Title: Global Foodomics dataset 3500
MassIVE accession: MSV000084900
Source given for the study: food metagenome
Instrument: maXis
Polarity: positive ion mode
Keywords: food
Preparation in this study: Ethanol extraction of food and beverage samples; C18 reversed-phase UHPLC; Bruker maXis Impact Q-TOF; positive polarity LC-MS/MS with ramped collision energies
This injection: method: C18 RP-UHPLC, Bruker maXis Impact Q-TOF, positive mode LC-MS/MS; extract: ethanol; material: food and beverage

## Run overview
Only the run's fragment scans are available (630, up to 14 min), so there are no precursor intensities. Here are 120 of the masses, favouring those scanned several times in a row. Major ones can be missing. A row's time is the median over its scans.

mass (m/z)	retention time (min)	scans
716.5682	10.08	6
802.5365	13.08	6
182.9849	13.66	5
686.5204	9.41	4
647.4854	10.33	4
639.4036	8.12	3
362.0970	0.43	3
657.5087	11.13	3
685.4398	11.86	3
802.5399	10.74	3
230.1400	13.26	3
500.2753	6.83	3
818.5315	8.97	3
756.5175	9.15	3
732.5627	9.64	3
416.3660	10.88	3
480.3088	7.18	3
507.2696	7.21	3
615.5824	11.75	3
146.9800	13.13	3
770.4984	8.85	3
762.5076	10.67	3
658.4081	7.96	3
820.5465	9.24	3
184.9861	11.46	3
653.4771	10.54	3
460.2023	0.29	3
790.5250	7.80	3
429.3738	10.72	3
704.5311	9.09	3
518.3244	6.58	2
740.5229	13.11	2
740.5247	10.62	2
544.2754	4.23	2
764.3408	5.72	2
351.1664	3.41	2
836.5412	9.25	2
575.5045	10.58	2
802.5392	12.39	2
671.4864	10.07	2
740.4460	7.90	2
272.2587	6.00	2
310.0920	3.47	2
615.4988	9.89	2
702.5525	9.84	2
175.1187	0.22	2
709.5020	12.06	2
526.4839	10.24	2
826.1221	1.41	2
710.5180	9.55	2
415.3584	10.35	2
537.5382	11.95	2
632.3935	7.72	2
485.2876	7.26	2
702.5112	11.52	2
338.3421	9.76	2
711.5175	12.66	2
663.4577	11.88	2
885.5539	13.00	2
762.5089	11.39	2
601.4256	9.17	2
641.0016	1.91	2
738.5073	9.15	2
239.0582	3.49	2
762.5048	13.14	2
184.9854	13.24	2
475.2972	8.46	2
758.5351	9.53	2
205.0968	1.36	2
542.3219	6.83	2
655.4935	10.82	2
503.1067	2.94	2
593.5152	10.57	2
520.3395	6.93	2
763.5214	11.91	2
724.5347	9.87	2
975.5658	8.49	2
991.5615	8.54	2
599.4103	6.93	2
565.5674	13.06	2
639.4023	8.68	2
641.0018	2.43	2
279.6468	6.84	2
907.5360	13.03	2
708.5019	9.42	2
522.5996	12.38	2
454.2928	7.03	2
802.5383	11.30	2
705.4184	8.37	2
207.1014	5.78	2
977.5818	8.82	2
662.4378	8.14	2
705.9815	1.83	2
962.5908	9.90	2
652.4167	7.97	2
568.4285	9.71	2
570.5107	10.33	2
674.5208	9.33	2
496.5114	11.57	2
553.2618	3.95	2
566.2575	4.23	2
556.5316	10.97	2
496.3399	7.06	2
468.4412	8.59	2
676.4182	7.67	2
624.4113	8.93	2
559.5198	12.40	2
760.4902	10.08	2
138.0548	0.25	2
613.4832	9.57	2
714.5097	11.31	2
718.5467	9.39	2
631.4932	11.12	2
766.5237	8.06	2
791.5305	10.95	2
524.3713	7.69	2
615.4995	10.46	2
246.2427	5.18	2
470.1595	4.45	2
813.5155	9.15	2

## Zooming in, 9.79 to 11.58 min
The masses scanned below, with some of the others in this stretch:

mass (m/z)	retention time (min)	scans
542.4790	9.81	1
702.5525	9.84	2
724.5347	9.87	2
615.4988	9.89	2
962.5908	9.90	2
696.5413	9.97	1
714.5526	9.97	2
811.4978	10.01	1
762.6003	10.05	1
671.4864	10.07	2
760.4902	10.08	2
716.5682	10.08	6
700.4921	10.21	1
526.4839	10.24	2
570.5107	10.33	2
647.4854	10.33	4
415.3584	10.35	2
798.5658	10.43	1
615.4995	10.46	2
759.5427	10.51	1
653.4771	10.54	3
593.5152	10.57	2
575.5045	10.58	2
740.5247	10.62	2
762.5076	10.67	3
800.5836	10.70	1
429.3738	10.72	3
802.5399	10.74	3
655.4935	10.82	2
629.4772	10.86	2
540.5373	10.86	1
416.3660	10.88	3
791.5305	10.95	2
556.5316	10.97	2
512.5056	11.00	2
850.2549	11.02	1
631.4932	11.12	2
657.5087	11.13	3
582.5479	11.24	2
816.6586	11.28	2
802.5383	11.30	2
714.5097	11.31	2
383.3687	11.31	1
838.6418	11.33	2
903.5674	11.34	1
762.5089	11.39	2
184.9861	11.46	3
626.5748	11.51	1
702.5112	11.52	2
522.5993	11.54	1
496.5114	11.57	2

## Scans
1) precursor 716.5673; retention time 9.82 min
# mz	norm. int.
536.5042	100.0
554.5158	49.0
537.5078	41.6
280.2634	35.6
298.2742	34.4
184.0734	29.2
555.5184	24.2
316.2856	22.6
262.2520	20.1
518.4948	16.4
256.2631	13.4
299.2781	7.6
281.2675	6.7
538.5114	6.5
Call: C40H78NO9+; most likely C40H77NO9 as [M+H]+. No structure assigned. (p = 0.98). Likely class: Fatty Acyls.
Fragment ions:
  m/z 256.2631 C16H34NO+
  m/z 280.2634 C18H34NO+
  m/z 298.2742 C18H36NO2+
  m/z 316.2856 C18H38NO3+
  m/z 518.4948 C34H64NO2+ (loss of C6H14O7)
  m/z 536.5042 C34H66NO3+ (loss of C6H12O6)
  m/z 554.5158 C34H68NO4+ (loss of C6H10O5)

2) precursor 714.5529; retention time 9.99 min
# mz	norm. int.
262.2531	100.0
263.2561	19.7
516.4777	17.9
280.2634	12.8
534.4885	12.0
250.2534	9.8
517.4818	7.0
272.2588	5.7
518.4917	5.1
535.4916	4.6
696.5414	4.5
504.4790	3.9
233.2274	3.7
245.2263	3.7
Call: A weak lead: HexCer 34:2;O3, C40H75NO9, [M+H]+. (p = 0.53).
Fragment ions:
  m/z 250.2534 C17H32N+
  m/z 262.2531 C18H32N+
  m/z 272.2588 C16H34NO2+
  m/z 280.2634 C18H34NO+
  m/z 516.4777 C34H62NO2+ (loss of C6H14O7)
  m/z 518.4917 C34H64NO2+ (loss of C6H12O7)
  m/z 534.4885 C34H64NO3+ (loss of C6H12O6)
  m/z 696.5414 C40H74NO8+ (loss of H2O)

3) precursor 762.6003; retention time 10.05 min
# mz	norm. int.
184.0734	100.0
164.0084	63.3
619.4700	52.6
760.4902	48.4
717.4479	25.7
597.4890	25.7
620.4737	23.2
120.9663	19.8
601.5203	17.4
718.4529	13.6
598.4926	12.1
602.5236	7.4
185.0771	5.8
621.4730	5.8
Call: Level 3: PC 34:0 | C42H84NO8P | [M+H]+.
Fragment ions:
  m/z 184.0734 C5H15NO4P+
  m/z 601.5203 C39H69O4+
  m/z 619.4700 C34H68O7P+ (loss of C8H17NO)

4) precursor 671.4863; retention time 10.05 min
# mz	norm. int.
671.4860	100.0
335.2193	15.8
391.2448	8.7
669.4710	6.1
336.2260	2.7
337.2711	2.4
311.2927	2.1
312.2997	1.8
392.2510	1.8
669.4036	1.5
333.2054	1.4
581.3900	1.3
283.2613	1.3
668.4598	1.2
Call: Tentative composition C39H68NaO7+.
Fragment ions:
  m/z 335.2193 C18H32NaO4+
  m/z 337.2711 C19H38NaO3+
  m/z 391.2448 C21H36NaO5+
  m/z 671.4860 C39H68NaO7+ precursor

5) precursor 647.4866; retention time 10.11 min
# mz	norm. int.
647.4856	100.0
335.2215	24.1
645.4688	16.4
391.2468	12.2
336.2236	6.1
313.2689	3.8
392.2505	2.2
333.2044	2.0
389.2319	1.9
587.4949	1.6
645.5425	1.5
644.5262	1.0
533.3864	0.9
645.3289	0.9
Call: C37H68NaO7+; most likely C37H68O7 as [M+Na]+. No structure assigned. (p = 0.73).
Fragment ions:
  m/z 333.2044 C18H30NaO4+
  m/z 389.2319 C21H34NaO5+
  m/z 391.2468 C21H36NaO5+
  m/z 647.4856 C37H68NaO7+ precursor

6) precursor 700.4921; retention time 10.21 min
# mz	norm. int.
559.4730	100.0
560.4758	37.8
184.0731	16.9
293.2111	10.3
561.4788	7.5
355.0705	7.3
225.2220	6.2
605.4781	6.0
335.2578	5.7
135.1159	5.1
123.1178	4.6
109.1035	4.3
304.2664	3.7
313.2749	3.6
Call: Ion formula C38H71NO8P+; adduct and structure open. (p = 1.00).
Fragment ions:
  m/z 123.1178 C9H15+
  m/z 184.0731 C5H15NO4P+
  m/z 225.2220 C15H29O+
  m/z 293.2111 C18H29O3+
  m/z 335.2578 C21H35O3+
  m/z 559.4730 C36H63O4+ (loss of C2H8NO4P)

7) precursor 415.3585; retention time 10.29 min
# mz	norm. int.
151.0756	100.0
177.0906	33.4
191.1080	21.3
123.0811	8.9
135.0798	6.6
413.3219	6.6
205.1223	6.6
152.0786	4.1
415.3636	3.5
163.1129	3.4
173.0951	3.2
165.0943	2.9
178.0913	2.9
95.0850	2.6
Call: Tentative composition C28H47O2+. (p = 0.87).
Fragment ions:
  m/z 123.0811 C8H11O+
  m/z 135.0798 C9H11O+
  m/z 151.0756 C9H11O2+
  m/z 177.0906 C11H13O2+
  m/z 191.1080 C12H15O2+
  m/z 205.1223 C13H17O2+
Structure candidates for C28H46O2 [M+H]+, most likely first:
  CC(C)=CCCC(C)CCCC(C)CCCC1(C)CCc2cc(O)c(C)c(C)c2O1, p=28%
  CC(C)=CCCC(C)CCCC(C)CCCC1(C)CCc2c(C)c(O)cc(C)c2O1, p=13%
  something else, p=59%

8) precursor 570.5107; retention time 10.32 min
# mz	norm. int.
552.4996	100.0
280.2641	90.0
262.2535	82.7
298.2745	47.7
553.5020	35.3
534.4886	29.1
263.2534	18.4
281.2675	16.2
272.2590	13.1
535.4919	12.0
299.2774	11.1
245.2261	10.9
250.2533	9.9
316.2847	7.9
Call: C34H68NO5+; most likely C34H67NO5 as [M+H]+. No structure assigned. (p = 0.99).
Fragment ions:
  m/z 245.2261 C18H29+
  m/z 250.2533 C17H32N+
  m/z 262.2535 C18H32N+
  m/z 272.2590 C16H34NO2+
  m/z 280.2641 C18H34NO+
  m/z 298.2745 C18H36NO2+
  m/z 316.2847 C18H38NO3+
  m/z 534.4886 C34H64NO3+ (loss of 2 H2O)
  m/z 552.4996 C34H66NO4+ (loss of H2O)

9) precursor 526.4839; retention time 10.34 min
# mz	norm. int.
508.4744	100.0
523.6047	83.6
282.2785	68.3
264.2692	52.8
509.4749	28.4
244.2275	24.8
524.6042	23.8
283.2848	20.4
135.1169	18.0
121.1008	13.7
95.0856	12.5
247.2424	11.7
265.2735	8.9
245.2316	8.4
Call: Ion formula C32H64NO4+; adduct and structure open. (p = 1.00). Likely class: Sphingolipids.
Fragment ions:
  m/z 95.0856 C7H11+
  m/z 121.1008 C9H13+
  m/z 135.1169 C10H15+
  m/z 244.2275 C14H30NO2+
  m/z 247.2424 C18H31+
  m/z 264.2692 C18H34N+
  m/z 282.2785 C18H36NO+
  m/z 508.4744 C32H62NO3+ (loss of H2O)

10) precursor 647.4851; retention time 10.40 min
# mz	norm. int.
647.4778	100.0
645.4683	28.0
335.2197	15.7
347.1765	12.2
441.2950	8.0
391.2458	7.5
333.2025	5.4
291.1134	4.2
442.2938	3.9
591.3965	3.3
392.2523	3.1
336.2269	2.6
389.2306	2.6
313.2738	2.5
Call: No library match. Candidate ion formulas, none certain: C34H67N2O9+, score 0.18.

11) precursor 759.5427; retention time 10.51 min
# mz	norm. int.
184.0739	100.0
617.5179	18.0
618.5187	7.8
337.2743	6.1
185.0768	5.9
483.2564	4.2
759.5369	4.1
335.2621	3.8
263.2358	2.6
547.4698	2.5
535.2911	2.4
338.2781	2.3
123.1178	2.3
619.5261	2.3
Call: Tentative composition C44H76N2O6P+. (p = 0.58).
Fragment ions:
  m/z 184.0739 C5H15NO4P+
  m/z 337.2743 C21H37O3+
  m/z 759.5369 C44H76N2O6P+ precursor

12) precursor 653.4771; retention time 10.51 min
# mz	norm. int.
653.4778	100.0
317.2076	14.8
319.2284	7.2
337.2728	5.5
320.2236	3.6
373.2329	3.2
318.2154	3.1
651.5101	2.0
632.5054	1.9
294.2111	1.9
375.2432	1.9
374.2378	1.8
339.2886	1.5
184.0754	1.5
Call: Tentative composition C39H66NaO6+. A better scan would help confirm this.

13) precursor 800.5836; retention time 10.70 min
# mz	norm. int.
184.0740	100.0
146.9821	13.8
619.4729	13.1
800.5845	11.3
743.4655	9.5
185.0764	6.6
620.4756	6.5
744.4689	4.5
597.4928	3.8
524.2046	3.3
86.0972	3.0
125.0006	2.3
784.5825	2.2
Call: [M+H]+ of PC 36:3;O, C44H82NO9P. (p = 0.95).
Fragment ions:
  m/z 184.0740 C5H15NO4P+
  m/z 800.5845 C44H83NO9P+ precursor

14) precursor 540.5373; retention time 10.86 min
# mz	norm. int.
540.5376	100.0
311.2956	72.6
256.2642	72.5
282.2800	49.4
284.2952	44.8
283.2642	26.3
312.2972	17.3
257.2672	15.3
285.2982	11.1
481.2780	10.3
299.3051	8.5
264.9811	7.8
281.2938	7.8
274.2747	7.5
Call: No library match. Candidate ion formulas, none certain: C34H70NO3+, score 0.37.

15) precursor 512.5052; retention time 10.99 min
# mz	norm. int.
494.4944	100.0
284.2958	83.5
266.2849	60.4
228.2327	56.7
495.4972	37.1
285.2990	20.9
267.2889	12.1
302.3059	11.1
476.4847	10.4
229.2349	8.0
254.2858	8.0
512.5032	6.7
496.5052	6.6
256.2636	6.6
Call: Tentative: Cer 32:0;O2 (C32H65NO3, [M+H]+).
Fragment ions:
  m/z 228.2327 C14H30NO+
  m/z 254.2858 C17H36N+
  m/z 256.2636 C16H34NO+
  m/z 266.2849 C18H36N+
  m/z 284.2958 C18H38NO+
  m/z 302.3059 C18H40NO2+
  m/z 476.4847 C32H62NO+ (loss of 2 H2O)
  m/z 494.4944 C32H64NO2+ (loss of H2O)
  m/z 512.5032 C32H66NO3+ precursor

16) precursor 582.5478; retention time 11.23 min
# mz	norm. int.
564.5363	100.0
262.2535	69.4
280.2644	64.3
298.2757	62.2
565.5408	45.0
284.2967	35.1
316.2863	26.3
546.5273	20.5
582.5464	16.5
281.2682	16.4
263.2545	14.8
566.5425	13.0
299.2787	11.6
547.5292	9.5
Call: C36H72NO4+; most likely C36H71NO4 as [M+H]+. No structure assigned. (p = 0.99).
Fragment ions:
  m/z 262.2535 C18H32N+
  m/z 280.2644 C18H34NO+
  m/z 284.2967 C18H38NO+
  m/z 298.2757 C18H36NO2+
  m/z 316.2863 C18H38NO3+
  m/z 546.5273 C36H68NO2+ (loss of 2 H2O)
  m/z 564.5363 C36H70NO3+ (loss of H2O)
  m/z 582.5464 C36H72NO4+ precursor

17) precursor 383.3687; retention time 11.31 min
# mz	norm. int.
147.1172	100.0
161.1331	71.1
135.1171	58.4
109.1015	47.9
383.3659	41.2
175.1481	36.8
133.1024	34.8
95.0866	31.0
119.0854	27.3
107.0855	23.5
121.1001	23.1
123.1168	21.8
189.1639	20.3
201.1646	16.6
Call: Ion formula C28H47+; adduct and structure open. (p = 1.00). Likely class: Steroids and steroid derivatives.
Fragment ions:
  m/z 95.0866 C7H11+
  m/z 107.0855 C8H11+
  m/z 109.1015 C8H13+
  m/z 119.0854 C9H11+
  m/z 123.1168 C9H15+
  m/z 133.1024 C10H13+
  m/z 135.1171 C10H15+
  m/z 147.1172 C11H15+
  m/z 161.1331 C12H17+
  m/z 175.1481 C13H19+
  m/z 189.1639 C14H21+ (loss of C14H26)
  m/z 201.1646 C15H21+ (loss of C13H26)
  m/z 383.3659 C28H47+ precursor
Structure candidates, most likely first:
  Campesterol, CC(C)C(C)CCC(C)C1CCC2C3CC=C4CC(O)CCC4(C)C3CCC12C as [M+H-H2O]+, p=26%
  6alpha-hydroxycampestanol, CC(C)C(C)CCC(C)C1CCC2C3CC(O)C4CC(O)CCC4(C)C3CCC12C as [M+H-2H2O]+, p=4%
  something else, p=70%

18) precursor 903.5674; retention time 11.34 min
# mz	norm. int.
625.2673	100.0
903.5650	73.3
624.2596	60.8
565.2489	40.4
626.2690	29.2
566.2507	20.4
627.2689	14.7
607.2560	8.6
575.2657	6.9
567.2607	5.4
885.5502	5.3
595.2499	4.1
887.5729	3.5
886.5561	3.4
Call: C55H75N4O7+; most likely C55H74N4O7 as [M+H]+. No structure assigned. (p = 0.72).
Fragment ions:
  m/z 565.2489 C35H35NO6+•
  m/z 566.2507 C33H34N4O5+•
  m/z 567.2607 C33H35N4O5+
  m/z 575.2657 C35H35N4O4+
  m/z 607.2560 C35H35N4O6+
  m/z 624.2596 C35H36N4O7+•
  m/z 625.2673 C35H37N4O7+
  m/z 885.5502 C55H73N4O6+ (loss of H2O)
  m/z 903.5650 C55H75N4O7+ precursor

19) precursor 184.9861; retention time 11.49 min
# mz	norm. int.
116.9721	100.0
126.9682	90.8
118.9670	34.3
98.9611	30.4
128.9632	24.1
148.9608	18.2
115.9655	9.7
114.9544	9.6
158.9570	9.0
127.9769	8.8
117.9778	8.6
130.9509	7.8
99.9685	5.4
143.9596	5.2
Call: Reads as inorganic or metal-containing ion. (p = 0.80)

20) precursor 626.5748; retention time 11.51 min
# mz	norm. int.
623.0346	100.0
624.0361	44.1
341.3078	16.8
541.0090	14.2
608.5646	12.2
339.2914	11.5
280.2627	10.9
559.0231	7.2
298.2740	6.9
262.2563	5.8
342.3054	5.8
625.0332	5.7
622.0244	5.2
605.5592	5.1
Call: Ion formula C38H76NO5+; adduct and structure open. Some main peaks are unassigned, so the spectrum may be mixed.

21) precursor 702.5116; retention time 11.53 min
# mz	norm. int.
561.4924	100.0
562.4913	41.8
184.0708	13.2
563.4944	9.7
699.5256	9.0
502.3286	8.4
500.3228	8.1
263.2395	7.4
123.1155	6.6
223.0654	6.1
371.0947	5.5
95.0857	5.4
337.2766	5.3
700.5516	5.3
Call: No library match. Formula: undetermined. Mass differences fit C2H8NO4P to 561.4924. Small ions: 95.0857 C7H11+.

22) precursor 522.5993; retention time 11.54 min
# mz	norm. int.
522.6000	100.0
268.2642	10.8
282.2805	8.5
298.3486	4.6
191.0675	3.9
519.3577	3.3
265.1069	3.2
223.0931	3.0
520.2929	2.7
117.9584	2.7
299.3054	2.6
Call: Tentative composition C36H76N+. A better scan would help confirm this.

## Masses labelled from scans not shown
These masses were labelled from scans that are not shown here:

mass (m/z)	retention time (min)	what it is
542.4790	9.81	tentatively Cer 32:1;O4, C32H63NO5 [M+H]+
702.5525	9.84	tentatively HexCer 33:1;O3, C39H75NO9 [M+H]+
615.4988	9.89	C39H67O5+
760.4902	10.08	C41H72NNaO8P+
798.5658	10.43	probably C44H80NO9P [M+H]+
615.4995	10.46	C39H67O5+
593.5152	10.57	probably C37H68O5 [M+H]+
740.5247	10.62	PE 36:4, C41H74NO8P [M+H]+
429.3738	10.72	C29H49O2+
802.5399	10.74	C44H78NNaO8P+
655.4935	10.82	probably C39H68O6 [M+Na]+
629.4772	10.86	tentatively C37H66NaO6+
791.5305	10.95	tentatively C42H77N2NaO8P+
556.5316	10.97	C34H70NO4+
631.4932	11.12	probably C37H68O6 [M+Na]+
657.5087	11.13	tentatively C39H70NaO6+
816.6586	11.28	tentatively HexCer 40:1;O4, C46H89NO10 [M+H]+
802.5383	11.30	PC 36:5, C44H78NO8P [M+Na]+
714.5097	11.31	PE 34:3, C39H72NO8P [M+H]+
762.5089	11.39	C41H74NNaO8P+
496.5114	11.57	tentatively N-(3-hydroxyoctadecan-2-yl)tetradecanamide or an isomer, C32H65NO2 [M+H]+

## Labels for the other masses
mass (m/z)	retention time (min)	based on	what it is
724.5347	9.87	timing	probably [M+Na]+ of the molecule that gives 702.5525 (tentatively HexCer 33:1;O3)
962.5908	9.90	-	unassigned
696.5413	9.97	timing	probably [M+H-H2O]+ of the molecule that gives 714.5526 (tentatively HexCer 34:2;O3)
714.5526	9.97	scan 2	tentatively HexCer 34:2;O3, C40H75NO9 [M+H]+
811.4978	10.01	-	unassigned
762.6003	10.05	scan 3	PC 34:0, C42H84NO8P [M+H]+
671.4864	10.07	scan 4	tentatively C39H68NaO7+
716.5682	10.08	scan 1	probably C40H77NO9 [M+H]+
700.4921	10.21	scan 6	C38H71NO8P+
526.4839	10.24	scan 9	C32H64NO4+
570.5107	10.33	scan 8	probably C34H67NO5 [M+H]+
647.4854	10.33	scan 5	probably C37H68O7 [M+Na]+
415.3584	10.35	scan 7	tentatively C28H47O2+
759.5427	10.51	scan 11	tentatively C44H76N2O6P+
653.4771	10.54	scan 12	tentatively C39H66NaO6+
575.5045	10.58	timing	probably [M+H-H2O]+ of the molecule that gives 593.5152 (C37H68O5)
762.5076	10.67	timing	probably [M+Na]+ of the molecule that gives 740.5247 (PE 36:4)
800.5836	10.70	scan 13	PC 36:3;O, C44H82NO9P [M+H]+
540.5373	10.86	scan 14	unassigned
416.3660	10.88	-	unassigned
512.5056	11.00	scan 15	tentatively Cer 32:0;O2 or an isomer, C32H65NO3 [M+H]+
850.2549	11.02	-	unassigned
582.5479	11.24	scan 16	probably C36H71NO4 [M+H]+
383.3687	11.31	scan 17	C28H47+
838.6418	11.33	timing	probably [M+Na]+ of the molecule that gives 816.6586 (tentatively HexCer 40:1;O4)
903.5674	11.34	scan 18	probably C55H74N4O7 [M+H]+
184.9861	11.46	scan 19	probably an inorganic or metal-containing ion
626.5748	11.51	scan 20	probably C38H76NO5+ (the spectrum may be mixed)
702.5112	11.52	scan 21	unassigned
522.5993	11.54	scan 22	tentatively C36H76N+

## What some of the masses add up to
- At 9.84 min, 2 masses probably come from one molecule, tentatively HexCer 33:1;O3 (C39H75NO9): 702.5525 [M+H]+ and 724.5347 [M+Na]+.
- At 9.97 min, 2 masses probably come from one molecule, tentatively HexCer 34:2;O3 (C40H75NO9): 714.5526 [M+H]+ and 696.5413 [M+H-H2O]+.
- At 10.57 min, 2 masses probably come from one molecule, C37H68O5: 593.5152 [M+H]+ and 575.5045 [M+H-H2O]+.
- At 10.62 min, 2 masses probably come from one molecule, PE 36:4 (C41H74NO8P): 740.5247 [M+H]+ and 762.5076 [M+Na]+.
- At 11.28 min, 2 masses probably come from one molecule, tentatively HexCer 40:1;O4 (C46H89NO10): 816.6586 [M+H]+ and 838.6418 [M+Na]+.